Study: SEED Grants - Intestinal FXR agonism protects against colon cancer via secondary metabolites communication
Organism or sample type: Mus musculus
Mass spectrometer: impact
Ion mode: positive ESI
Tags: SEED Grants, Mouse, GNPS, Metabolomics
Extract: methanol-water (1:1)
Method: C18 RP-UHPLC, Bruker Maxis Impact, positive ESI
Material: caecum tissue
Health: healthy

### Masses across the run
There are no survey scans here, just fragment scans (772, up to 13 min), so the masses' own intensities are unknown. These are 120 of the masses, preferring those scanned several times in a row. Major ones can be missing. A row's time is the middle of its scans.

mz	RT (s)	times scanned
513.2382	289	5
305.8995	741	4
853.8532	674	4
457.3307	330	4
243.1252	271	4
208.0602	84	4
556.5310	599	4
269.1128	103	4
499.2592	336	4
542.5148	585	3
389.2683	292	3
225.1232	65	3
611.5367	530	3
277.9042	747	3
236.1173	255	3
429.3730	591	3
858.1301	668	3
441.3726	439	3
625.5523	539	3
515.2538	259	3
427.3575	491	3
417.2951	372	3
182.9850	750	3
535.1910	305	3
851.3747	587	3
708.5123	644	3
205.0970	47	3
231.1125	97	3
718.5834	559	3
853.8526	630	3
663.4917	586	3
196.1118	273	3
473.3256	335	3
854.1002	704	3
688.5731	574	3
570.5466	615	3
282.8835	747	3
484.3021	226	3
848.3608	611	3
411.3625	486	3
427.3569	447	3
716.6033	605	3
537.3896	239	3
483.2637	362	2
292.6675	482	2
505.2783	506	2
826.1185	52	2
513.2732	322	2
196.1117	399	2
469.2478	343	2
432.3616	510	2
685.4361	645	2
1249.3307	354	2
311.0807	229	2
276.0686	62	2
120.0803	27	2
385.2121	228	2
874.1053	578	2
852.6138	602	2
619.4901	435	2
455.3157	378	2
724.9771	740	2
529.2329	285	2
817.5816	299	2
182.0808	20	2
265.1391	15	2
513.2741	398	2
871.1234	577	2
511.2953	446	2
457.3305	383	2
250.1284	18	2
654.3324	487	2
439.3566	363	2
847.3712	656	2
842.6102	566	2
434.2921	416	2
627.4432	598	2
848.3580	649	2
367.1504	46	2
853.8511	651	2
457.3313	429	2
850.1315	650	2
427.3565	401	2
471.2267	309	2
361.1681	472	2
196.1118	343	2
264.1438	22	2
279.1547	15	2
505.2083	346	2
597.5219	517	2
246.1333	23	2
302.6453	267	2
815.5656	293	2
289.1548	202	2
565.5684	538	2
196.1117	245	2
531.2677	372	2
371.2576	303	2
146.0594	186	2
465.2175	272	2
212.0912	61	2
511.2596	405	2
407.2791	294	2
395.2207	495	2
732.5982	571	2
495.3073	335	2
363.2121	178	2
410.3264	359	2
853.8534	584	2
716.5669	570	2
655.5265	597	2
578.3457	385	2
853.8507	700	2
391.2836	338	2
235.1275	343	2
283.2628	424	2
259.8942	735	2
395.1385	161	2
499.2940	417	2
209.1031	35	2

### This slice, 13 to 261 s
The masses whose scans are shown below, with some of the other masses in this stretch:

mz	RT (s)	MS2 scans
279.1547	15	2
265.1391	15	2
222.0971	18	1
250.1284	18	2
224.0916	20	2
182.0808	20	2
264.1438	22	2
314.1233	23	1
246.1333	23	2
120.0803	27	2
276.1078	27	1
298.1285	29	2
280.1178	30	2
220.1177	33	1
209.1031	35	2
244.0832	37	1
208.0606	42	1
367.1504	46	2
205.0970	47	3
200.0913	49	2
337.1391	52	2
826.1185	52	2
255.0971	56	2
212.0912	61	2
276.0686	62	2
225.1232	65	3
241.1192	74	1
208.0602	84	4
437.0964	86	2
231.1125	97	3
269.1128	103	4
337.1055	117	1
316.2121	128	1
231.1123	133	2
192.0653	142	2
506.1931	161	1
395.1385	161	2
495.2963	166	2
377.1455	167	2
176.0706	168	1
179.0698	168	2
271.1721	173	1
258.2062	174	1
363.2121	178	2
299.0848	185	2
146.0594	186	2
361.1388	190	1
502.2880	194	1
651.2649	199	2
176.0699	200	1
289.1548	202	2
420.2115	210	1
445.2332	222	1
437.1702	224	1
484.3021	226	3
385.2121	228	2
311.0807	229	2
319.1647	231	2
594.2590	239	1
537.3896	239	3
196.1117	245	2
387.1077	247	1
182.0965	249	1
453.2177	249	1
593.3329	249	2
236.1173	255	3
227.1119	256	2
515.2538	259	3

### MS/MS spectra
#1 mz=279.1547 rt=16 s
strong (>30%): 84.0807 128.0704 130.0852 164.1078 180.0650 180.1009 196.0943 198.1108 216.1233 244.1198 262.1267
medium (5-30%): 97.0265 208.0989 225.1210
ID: C11H23N2O6+; most likely C11H22N2O6 as [M+H]+. No structure assigned. Likely class: Carboxylic acids and derivatives.
Ranked candidates for C11H22N2O6 [M+H]+:
- NC(CCCCNCC(=O)C(O)C(O)CO)C(=O)O, p=35%
- NC(CCCCNCC1(O)OCC(O)C1O)C(=O)O, p=11%
- something else, p=54%
Assigned peaks:
- 84.0807 = C5H10N+
- 128.0704 = C6H10NO2+
- 130.0852 = C6H12NO2+
- 180.0650 = C9H10NO3+
- 180.1009 = C10H14NO2+
- 216.1233 = C10H18NO4+ (loss of CH5NO2)
- 262.1267 = C11H20NO6+ (loss of NH3)

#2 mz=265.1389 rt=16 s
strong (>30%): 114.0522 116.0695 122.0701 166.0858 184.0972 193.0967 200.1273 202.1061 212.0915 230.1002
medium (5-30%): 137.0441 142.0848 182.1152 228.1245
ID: Best ion formula, uncertain: C10H21N2O6+. A better scan would help confirm this.
Assigned peaks:
- 116.0695 = C5H10NO2+
- 137.0441 = C4H9O5+
- 142.0848 = C7H12NO2+
- 166.0858 = C9H12NO2+
- 184.0972 = C9H14NO3+
- 193.0967 = C10H13N2O2+
- 202.1061 = C9H16NO4+ (loss of CH5NO2)
- 212.0915 = C10H14NO4+ (loss of 2 H2O + NH3)

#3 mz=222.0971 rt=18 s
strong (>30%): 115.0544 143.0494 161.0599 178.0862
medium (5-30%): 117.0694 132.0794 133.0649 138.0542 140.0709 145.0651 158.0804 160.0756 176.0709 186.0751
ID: C8H16NO6+; most likely C8H15NO6 as [M+H]+. No structure assigned. Some main peaks are unassigned, so the spectrum may be mixed.

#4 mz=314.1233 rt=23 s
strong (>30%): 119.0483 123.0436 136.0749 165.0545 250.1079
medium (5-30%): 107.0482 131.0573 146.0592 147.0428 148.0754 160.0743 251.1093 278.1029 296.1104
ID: C14H20NO7+; most likely C14H19NO7 as [M+H]+. No structure assigned. Likely class: Carboxylic acids and derivatives.
Ranked candidates for C14H19NO7 [M+H]+:
- O=C(O)C(Cc1ccc(O)cc1)NCC1(O)OCC(O)C1O (in silico), p=14%
- O=C(O)C(Cc1ccc(O)cc1)NCC(=O)C(O)C(O)CO (in silico), p=7%
- something else, p=79%
Assigned peaks:
- 107.0482 = C7H7O+
- 119.0483 = C8H7O+
- 123.0436 = C7H7O2+
- 136.0749 = C8H10NO+
- 146.0592 = C9H8NO+
- 147.0428 = C9H7O2+
- 148.0754 = C9H10NO+
- 160.0743 = C10H10NO+
- 165.0545 = C9H9O3+

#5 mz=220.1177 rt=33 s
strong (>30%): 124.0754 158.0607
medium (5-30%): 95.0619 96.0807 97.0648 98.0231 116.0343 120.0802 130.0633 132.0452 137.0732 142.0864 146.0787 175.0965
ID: Ion formula C9H18NO5+; adduct and structure open.
Ranked candidates for C9H17NO5 [M+H]+:
- pantothenic acid, CC(C)(CO)C(O)C(=O)NCCC(=O)O, p=38%
- CC(=O)NC1C(C)OC(CO)C(O)C1O, p=7%
- CC(=O)OCC1(N)CC(O)OC(C)C1O (in silico), p=3%
- something else, p=52%
Assigned peaks:
- 96.0807 = C6H10N+
- 97.0648 = C6H9O+
- 98.0231 = C4H4NO2+
- 116.0343 = C4H6NO3+
- 120.0802 = C8H10N+
- 124.0754 = C7H10NO+
- 142.0864 = C7H12NO2+ (loss of C2H6O3)
- 175.0965 = C8H15O4+ (loss of CH3NO)

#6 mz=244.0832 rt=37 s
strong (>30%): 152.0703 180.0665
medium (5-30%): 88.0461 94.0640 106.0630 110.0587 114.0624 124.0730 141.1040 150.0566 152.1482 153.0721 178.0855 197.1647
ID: Losses from the precursor: CH2O2 + H2O to 180.0665. By mass alone: 152.0703 C8H10NO2+.

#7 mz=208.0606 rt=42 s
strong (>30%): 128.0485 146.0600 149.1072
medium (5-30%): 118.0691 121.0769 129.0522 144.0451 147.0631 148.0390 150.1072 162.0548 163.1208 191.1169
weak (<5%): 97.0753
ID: Best ion formula, uncertain: C10H10NO4+. Some main peaks are unassigned, so the spectrum may be mixed.

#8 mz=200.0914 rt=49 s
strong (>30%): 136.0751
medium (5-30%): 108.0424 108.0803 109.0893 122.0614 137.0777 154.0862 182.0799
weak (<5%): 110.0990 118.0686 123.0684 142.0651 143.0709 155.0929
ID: Ion formula C9H14NO4+; adduct and structure open. This ion alone may not settle the call.
Assigned peaks:
- 108.0803 = C7H10N+ (loss of C2H4O4)
- 136.0751 = C8H10NO+ (loss of CH2O2 + H2O)
- 154.0862 = C8H12NO2+ (loss of CH2O2)
- 182.0799 = C9H12NO3+ (loss of H2O)

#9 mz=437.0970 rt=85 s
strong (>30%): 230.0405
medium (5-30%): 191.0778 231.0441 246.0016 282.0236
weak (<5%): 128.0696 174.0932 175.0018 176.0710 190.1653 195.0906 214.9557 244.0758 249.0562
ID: C20H18N2NaO8+; most likely C10H9NO4 as [2M+Na]+. No structure assigned. This ion alone may not settle the call.
Assigned peaks:
- 128.0696 = C6H10NO2+
- 191.0778 = C8H12N2NaO2+
- 195.0906 = C13H11N2+
- 230.0405 = C10H9NNaO4+
- 244.0758 = C17H10NO+
- 282.0236 = C11H8NO8+

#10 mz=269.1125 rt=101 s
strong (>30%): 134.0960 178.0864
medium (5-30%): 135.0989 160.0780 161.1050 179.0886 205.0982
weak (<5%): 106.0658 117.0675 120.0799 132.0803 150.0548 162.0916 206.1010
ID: C12H17N2O5+; most likely C12H16N2O5 as [M+H]+. No structure assigned. Likely class: Carboxylic acids and derivatives.
Ranked candidates for C12H16N2O5 [M+H]+:
- NC(CCCCn1c(C=O)ccc1C(=O)O)C(=O)O (in silico), p=19%
- something else, p=81%
Assigned peaks:
- 134.0960 = C9H12N+
- 178.0864 = C10H12NO2+ (loss of C2H5NO3)

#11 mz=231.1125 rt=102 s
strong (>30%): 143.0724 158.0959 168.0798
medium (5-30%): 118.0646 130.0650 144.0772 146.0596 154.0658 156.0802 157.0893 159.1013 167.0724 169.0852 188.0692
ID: Neutral formula C13H14N2O2 ([M+H]+); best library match Tetrahydroharman-3-carboxylic acid, SMILES CC1NC(C(=O)O)Cc2c1[nH]c1ccccc21. Isomers are not excluded. Class: Harmala alkaloids.
Assigned peaks:
- 118.0646 = C8H8N+
- 130.0650 = C9H8N+ indolylmethyl (quinolinium)
- 143.0724 = C10H9N+•
- 146.0596 = C9H8NO+ (loss of C4H7NO)
- 156.0802 = C11H10N+ (loss of C2H5NO2)
- 158.0959 = C11H12N+ (loss of C2H3NO2)
- 167.0724 = C12H9N+•
- 168.0798 = C12H10N+ (loss of CH5NO2)

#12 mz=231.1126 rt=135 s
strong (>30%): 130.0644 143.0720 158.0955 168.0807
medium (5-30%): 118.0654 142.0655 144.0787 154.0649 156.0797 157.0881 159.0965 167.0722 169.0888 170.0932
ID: C13H14N2O2, seen as [M+H]+. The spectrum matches Tetrahydroharman-3-carboxylic acid, CC1NC(C(=O)O)Cc2c1[nH]c1ccccc21 (MSI level 2). Class: Harmala alkaloids.
Assigned peaks:
- 118.0654 = C8H8N+
- 130.0644 = C9H8N+ indolylmethyl (quinolinium)
- 142.0655 = C10H8N+ (loss of C3H7NO2)
- 143.0720 = C10H9N+•
- 154.0649 = C11H8N+ (loss of C2H7NO2)
- 156.0797 = C11H10N+ (loss of C2H5NO2)
- 157.0881 = C11H11N+•
- 158.0955 = C11H12N+ (loss of C2H3NO2)
- 167.0722 = C12H9N+•
- 168.0807 = C12H10N+ (loss of CH5NO2)
- 169.0888 = C12H11N+•

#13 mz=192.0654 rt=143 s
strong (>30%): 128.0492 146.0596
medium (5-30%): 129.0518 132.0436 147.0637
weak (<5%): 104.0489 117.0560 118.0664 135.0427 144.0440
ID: [M+H]+, C10H9NO3, O=C(O)CC1C(O)=Nc2ccccc21, (2-oxo-2,3-dihydro-1H-indol-3-yl)acetic acid [level 2] Alternative with the same formula: 2-oxo-1,2,3,4-tetrahydroquinoline-4-carboxylic acid (O=C1CC(C(=O)O)c2ccccc2N1). Class: Organoheterocyclic compounds > Indoles and derivatives.
Assigned peaks:
- 104.0489 = C7H6N+ (loss of C3H4O3)
- 128.0492 = C9H6N+ (loss of CH2O2 + H2O)
- 132.0436 = C8H6NO+ (loss of C2H4O2)
- 146.0596 = C9H8NO+ (loss of CH2O2)

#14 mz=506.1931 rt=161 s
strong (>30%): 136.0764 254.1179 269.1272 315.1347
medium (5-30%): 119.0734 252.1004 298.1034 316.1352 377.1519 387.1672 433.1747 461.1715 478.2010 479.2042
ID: C27H28N3O7+; most likely C27H27N3O7 as [M+H]+. No structure assigned. Likely class: Carboxylic acids and derivatives.
Ranked candidates for C27H27N3O7 [M+H]+:
- NC1Cc2ccc(O)c(c2)Oc2ccc(cc2)CC(C(=O)O)NC(=O)C(Cc2ccc(O)cc2)NC1=O (in silico), p=14%
- NC1Cc2ccc(cc2)Oc2cc(ccc2O)CC(C(=O)O)N=C(O)C(Cc2ccc(O)cc2)N=C1O (in silico), p=3%
- something else, p=83%
Assigned peaks:
- 119.0734 = C8H9N+•
- 252.1004 = C16H14NO2+
- 269.1272 = C16H17N2O2+
- 315.1347 = C20H17N3O+•
- 433.1747 = C25H25N2O5+ (loss of C2H3NO2)

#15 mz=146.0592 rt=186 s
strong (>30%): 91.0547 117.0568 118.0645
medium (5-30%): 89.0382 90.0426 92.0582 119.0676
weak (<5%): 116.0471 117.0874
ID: Best ion formula, uncertain: C9H8NO+. A better scan would help confirm this.
Assigned peaks:
- 89.0382 = C7H5+ (loss of C2H3NO)
- 91.0547 = C7H7+ (loss of C2HNO)
- 117.0568 = C8H7N+•
- 118.0645 = C8H8N+ (loss of CO)

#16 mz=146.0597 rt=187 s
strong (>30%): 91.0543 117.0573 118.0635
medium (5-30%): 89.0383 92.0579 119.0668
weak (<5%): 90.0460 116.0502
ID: Ion formula C9H8NO+; adduct and structure open.
Assigned peaks:
- 89.0383 = C7H5+ (loss of C2H3NO)
- 91.0543 = C7H7+ (loss of C2HNO)
- 117.0573 = C8H7N+•

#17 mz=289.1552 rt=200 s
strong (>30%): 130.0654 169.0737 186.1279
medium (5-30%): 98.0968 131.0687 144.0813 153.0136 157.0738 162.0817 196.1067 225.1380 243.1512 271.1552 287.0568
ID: C16H21N2O3+; most likely C16H20N2O3 as [M+H]+. No structure assigned. A better scan would help confirm this.
Ranked candidates for C16H20N2O3 [M+H]+:
- 2-[(2-indol-1-ylacetyl)amino]-4-methylpentanoic acid, CC(C)CC(NC(=O)Cn1ccc2ccccc21)C(=O)O, p=13%
- Indole-3-acetyl-L-leucine, CC(C)CC(NC(=O)Cc1c[nH]c2ccccc12)C(=O)O, p=4%
- 2-(3-indol-1-ylpropanoylamino)-3-methylbutanoic acid, CC(C)C(NC(=O)CCn1ccc2ccccc21)C(=O)O, p=3%
- N-(2-methylbutanoyl)-tryptophan, CCC(C)C(=O)NC(Cc1c[nH]c2ccccc12)C(=O)O, p=3%
- something else, p=77%
Assigned peaks:
- 98.0968 = C6H12N+
- 130.0654 = C9H8N+
- 169.0737 = C8H11NO3+•
- 186.1279 = C13H16N+
- 225.1380 = C15H17N2+ (loss of CH2O2 + H2O)

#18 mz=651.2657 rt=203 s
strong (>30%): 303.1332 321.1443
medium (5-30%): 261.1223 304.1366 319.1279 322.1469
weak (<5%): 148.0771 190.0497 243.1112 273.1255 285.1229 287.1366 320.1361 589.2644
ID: Best ion formula, uncertain: C33H39N4O10+.
Assigned peaks:
- 261.1223 = C14H17N2O3+
- 303.1332 = C16H19N2O4+
- 319.1279 = C16H19N2O5+
- 321.1443 = C16H21N2O5+

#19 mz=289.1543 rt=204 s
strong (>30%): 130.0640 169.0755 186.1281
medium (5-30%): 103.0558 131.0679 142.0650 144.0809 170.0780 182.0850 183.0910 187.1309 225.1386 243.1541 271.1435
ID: C16H21N2O3+; most likely C16H20N2O3 as [M+H]+. No structure assigned.
Assigned peaks:
- 130.0640 = C9H8N+
- 142.0650 = C10H8N+
- 144.0809 = C10H10N+
- 169.0755 = C11H9N2+
- 183.0910 = C12H11N2+
- 225.1386 = C15H17N2+ (loss of CH2O2 + H2O)
- 271.1435 = C16H19N2O2+ (loss of H2O)

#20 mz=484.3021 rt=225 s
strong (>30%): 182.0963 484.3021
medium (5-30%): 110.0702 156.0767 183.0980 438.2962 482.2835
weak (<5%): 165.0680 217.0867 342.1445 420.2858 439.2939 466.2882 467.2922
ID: Losses from the precursor: CH2O2 to 438.2962. By mass alone: 110.0702 C5H8N3+.

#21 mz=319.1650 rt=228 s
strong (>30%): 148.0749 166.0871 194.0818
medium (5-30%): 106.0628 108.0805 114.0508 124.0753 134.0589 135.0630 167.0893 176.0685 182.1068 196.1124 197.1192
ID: C17H23N2O4+; most likely C17H22N2O4 as [M+H]+. No structure assigned.

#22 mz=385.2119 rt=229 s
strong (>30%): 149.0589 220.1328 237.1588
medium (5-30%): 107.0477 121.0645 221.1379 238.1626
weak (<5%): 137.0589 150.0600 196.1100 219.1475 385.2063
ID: Ion formula C22H29N2O4+; adduct and structure open.
Assigned peaks:
- 121.0645 = C8H9O+
- 149.0589 = C9H9O2+
- 220.1328 = C13H18NO2+
- 237.1588 = C13H21N2O2+
- 385.2063 = C22H29N2O4+ precursor

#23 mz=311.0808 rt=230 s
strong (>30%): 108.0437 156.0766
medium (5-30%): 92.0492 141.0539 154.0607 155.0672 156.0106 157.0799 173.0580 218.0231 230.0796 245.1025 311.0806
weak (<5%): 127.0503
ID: Likely Sulfadimethoxine, COc1cc(NS(=O)(=O)c2ccc(N)cc2)nc(OC)n1 (C12H14N4O4S, [M+H]+). Likely class: Benzene and substituted derivatives.
Ranked candidates for C12H14N4O4S [M+H]+:
- Sulfadimethoxine, COc1cc(NS(=O)(=O)c2ccc(N)cc2)nc(OC)n1, p=78%
- sulphamoprine, COc1cc(OC)nc(NS(=O)(=O)c2ccc(N)cc2)n1, p=9%
- Sulfadoxine, COc1ncnc(NS(=O)(=O)c2ccc(N)cc2)c1OC, p=5%
- something else, p=8%
Assigned peaks:
- 92.0492 = C6H6N+ from *c1ccc(N)cc1
- 108.0437 = C6H6NO+
- 127.0503 = C5H7N2O2+
- 141.0539 = C7H9O3+
- 154.0607 = C6H8N3O2+ from *Nc1cc(OC)nc(OC)n1
- 156.0106 = C6H6NO2S+ from *S(=O)(=O)c1ccc(N)cc1
- 156.0766 = C6H10N3O2+ from *Nc1cc(OC)nc(OC)n1
- 173.0580 = C9H7N3O+•
- 218.0231 = C6H8N3O4S+ from *S(=O)(=O)Nc1cc(OC)nc(OC)n1
- 245.1025 = C12H13N4O2+ (loss of H2O2S)
- 311.0806 = C12H15N4O4S+ precursor

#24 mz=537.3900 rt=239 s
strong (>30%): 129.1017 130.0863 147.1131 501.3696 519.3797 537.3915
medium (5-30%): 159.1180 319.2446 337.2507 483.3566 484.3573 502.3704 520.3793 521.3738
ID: Losses from the precursor: H2O to 519.3797, 3 H2O to 483.3566. By mass alone: 130.0863 C6H12NO2+, 129.1017 C6H13N2O+.

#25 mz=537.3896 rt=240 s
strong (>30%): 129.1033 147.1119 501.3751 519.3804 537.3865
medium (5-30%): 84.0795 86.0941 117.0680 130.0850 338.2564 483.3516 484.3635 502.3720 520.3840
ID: Ion formula C30H53N2O6+; adduct and structure open. A better scan would help confirm this.

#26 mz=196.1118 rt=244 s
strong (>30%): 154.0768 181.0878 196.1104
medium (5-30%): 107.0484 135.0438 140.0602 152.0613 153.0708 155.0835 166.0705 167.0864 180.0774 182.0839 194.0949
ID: Best ion formula, uncertain: C14H14N+. The call may need more than this one scan.

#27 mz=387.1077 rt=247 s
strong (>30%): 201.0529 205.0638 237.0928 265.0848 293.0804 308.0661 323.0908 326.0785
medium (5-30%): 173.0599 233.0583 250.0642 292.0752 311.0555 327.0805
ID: C20H19O8+; most likely C20H18O8 as [M+H]+. No structure assigned.
Ranked candidates for C20H18O8 [M+H]+:
- DCA-CC, COc1cc(C2Oc3c(OC)cc(C=CC(=O)O)cc3C2C(=O)O)ccc1O, p=31%
- COc1cc(C=C(C(=O)O)C(=Cc2ccc(O)c(OC)c2)C(=O)O)ccc1O, p=10%
- 8,5'-Diferulic acid, COc1cc(C=C(C(=O)O)c2cc(C=CC(=O)O)cc(OC)c2O)ccc1O, p=8%
- COc1cc(C=C(C(=O)O)c2c(C=CC(=O)O)ccc(OC)c2O)ccc1O, p=7%
- 3,4-bis(4-hydroxy-3-methoxyphenyl)hexa-2,4-dienedioic acid, COc1cc(C(=CC(=O)O)C(=CC(=O)O)c2ccc(O)c(OC)c2)ccc1O, p=3%
- something else, p=41%
Assigned peaks:
- 173.0599 = C11H9O2+
- 205.0638 = C15H9O+
- 233.0583 = C16H9O2+
- 265.0848 = C17H13O3+
- 293.0804 = C18H13O4+ (loss of C2H6O4)
- 308.0661 = C18H12O5+•
- 323.0908 = C19H15O5+ (loss of CH2O2 + H2O)
- 326.0785 = C18H14O6+•

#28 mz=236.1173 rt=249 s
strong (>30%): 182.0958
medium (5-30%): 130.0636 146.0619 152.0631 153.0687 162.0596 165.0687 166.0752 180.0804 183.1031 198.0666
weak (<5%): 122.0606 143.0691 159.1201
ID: Candidate ion formulas, none certain: C15H14N3+ 0.32.

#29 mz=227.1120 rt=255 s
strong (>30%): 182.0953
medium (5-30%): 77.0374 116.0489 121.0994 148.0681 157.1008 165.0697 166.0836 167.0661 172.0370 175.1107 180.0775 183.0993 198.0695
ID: No annotation.

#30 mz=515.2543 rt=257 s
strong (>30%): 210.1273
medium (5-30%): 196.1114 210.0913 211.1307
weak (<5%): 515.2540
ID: Candidate ion formulas, none certain: C26H40N2NaO5S+ 0.12.

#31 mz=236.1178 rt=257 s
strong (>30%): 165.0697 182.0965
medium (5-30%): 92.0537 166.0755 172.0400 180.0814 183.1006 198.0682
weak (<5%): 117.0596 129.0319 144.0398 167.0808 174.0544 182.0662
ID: Candidate ion formulas, none certain: C15H14N3+ 0.67. The first would be C15H13N3 as [M+H]+. Assuming C15H14N3+: fragment formulas: 182.0965 C13H12N+, 165.0697 C13H9+.

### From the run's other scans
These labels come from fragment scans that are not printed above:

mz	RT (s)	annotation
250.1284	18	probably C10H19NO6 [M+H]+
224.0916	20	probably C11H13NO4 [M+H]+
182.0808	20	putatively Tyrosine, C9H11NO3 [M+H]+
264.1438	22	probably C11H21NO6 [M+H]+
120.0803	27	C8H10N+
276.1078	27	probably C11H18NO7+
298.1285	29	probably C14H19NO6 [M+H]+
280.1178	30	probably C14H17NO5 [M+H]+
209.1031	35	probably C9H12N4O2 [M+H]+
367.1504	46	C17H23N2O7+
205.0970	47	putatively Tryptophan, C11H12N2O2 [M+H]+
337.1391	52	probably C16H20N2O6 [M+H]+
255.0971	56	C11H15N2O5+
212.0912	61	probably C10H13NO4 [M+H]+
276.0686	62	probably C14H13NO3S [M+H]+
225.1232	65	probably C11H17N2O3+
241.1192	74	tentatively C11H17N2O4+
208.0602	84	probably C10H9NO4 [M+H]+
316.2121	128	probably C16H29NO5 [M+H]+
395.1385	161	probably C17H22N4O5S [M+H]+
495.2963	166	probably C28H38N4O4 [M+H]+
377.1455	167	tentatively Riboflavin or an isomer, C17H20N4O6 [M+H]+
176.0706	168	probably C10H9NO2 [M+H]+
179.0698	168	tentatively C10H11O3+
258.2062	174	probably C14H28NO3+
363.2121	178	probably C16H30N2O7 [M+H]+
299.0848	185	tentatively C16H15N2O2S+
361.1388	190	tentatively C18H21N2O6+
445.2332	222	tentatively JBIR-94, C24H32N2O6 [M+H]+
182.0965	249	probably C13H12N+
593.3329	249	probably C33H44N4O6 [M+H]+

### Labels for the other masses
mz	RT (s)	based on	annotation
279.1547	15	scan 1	probably C11H22N2O6 [M+H]+
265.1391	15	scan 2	tentatively C10H21N2O6+
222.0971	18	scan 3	probably C8H15NO6 [M+H]+ (the spectrum may be mixed)
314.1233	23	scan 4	probably C14H19NO7 [M+H]+
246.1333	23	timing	probably [M+H-H2O]+ of the molecule that gives 264.1438 (C11H21NO6)
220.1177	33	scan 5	C9H18NO5+
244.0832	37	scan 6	unassigned
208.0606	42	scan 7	tentatively C10H10NO4+ (the spectrum may be mixed)
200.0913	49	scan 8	probably C9H14NO4+
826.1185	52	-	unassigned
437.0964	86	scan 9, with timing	probably [2M+Na]+ of the molecule that gives 208.0602 (C10H9NO4)
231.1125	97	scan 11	putatively Tetrahydroharman-3-carboxylic acid, C13H14N2O2 [M+H]+
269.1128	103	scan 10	probably C12H16N2O5 [M+H]+
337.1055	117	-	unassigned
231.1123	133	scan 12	putatively Tetrahydroharman-3-carboxylic acid, C13H14N2O2 [M+H]+
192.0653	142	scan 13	putatively (2-oxo-2,3-dihydro-1H-indol-3-yl)acetic acid or an isomer, C10H9NO3 [M+H]+
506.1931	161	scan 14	probably C27H27N3O7 [M+H]+
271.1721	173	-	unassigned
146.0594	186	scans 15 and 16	tentatively C9H8NO+
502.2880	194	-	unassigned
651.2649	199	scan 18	tentatively C33H39N4O10+
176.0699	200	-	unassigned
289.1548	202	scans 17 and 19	probably C16H20N2O3 [M+H]+
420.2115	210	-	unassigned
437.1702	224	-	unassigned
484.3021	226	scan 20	unassigned
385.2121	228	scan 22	C22H29N2O4+
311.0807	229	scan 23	likely Sulfadimethoxine, C12H14N4O4S [M+H]+, often an added standard
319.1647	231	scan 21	probably C17H22N2O4 [M+H]+
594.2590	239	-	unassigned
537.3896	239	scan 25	probably C30H53N2O6+
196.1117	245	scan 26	tentatively C14H14N+
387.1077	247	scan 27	probably C20H18O8 [M+H]+
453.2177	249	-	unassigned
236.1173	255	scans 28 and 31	unassigned
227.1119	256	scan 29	unassigned
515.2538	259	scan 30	unassigned

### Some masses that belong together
- At 22 s, 2 masses probably come from one molecule, C11H21NO6: 264.1438 [M+H]+ and 246.1333 [M+H-H2O]+.
- At 84 s, 2 masses probably come from one molecule, C10H9NO4: 208.0602 [M+H]+ and 437.0964 [2M+Na]+.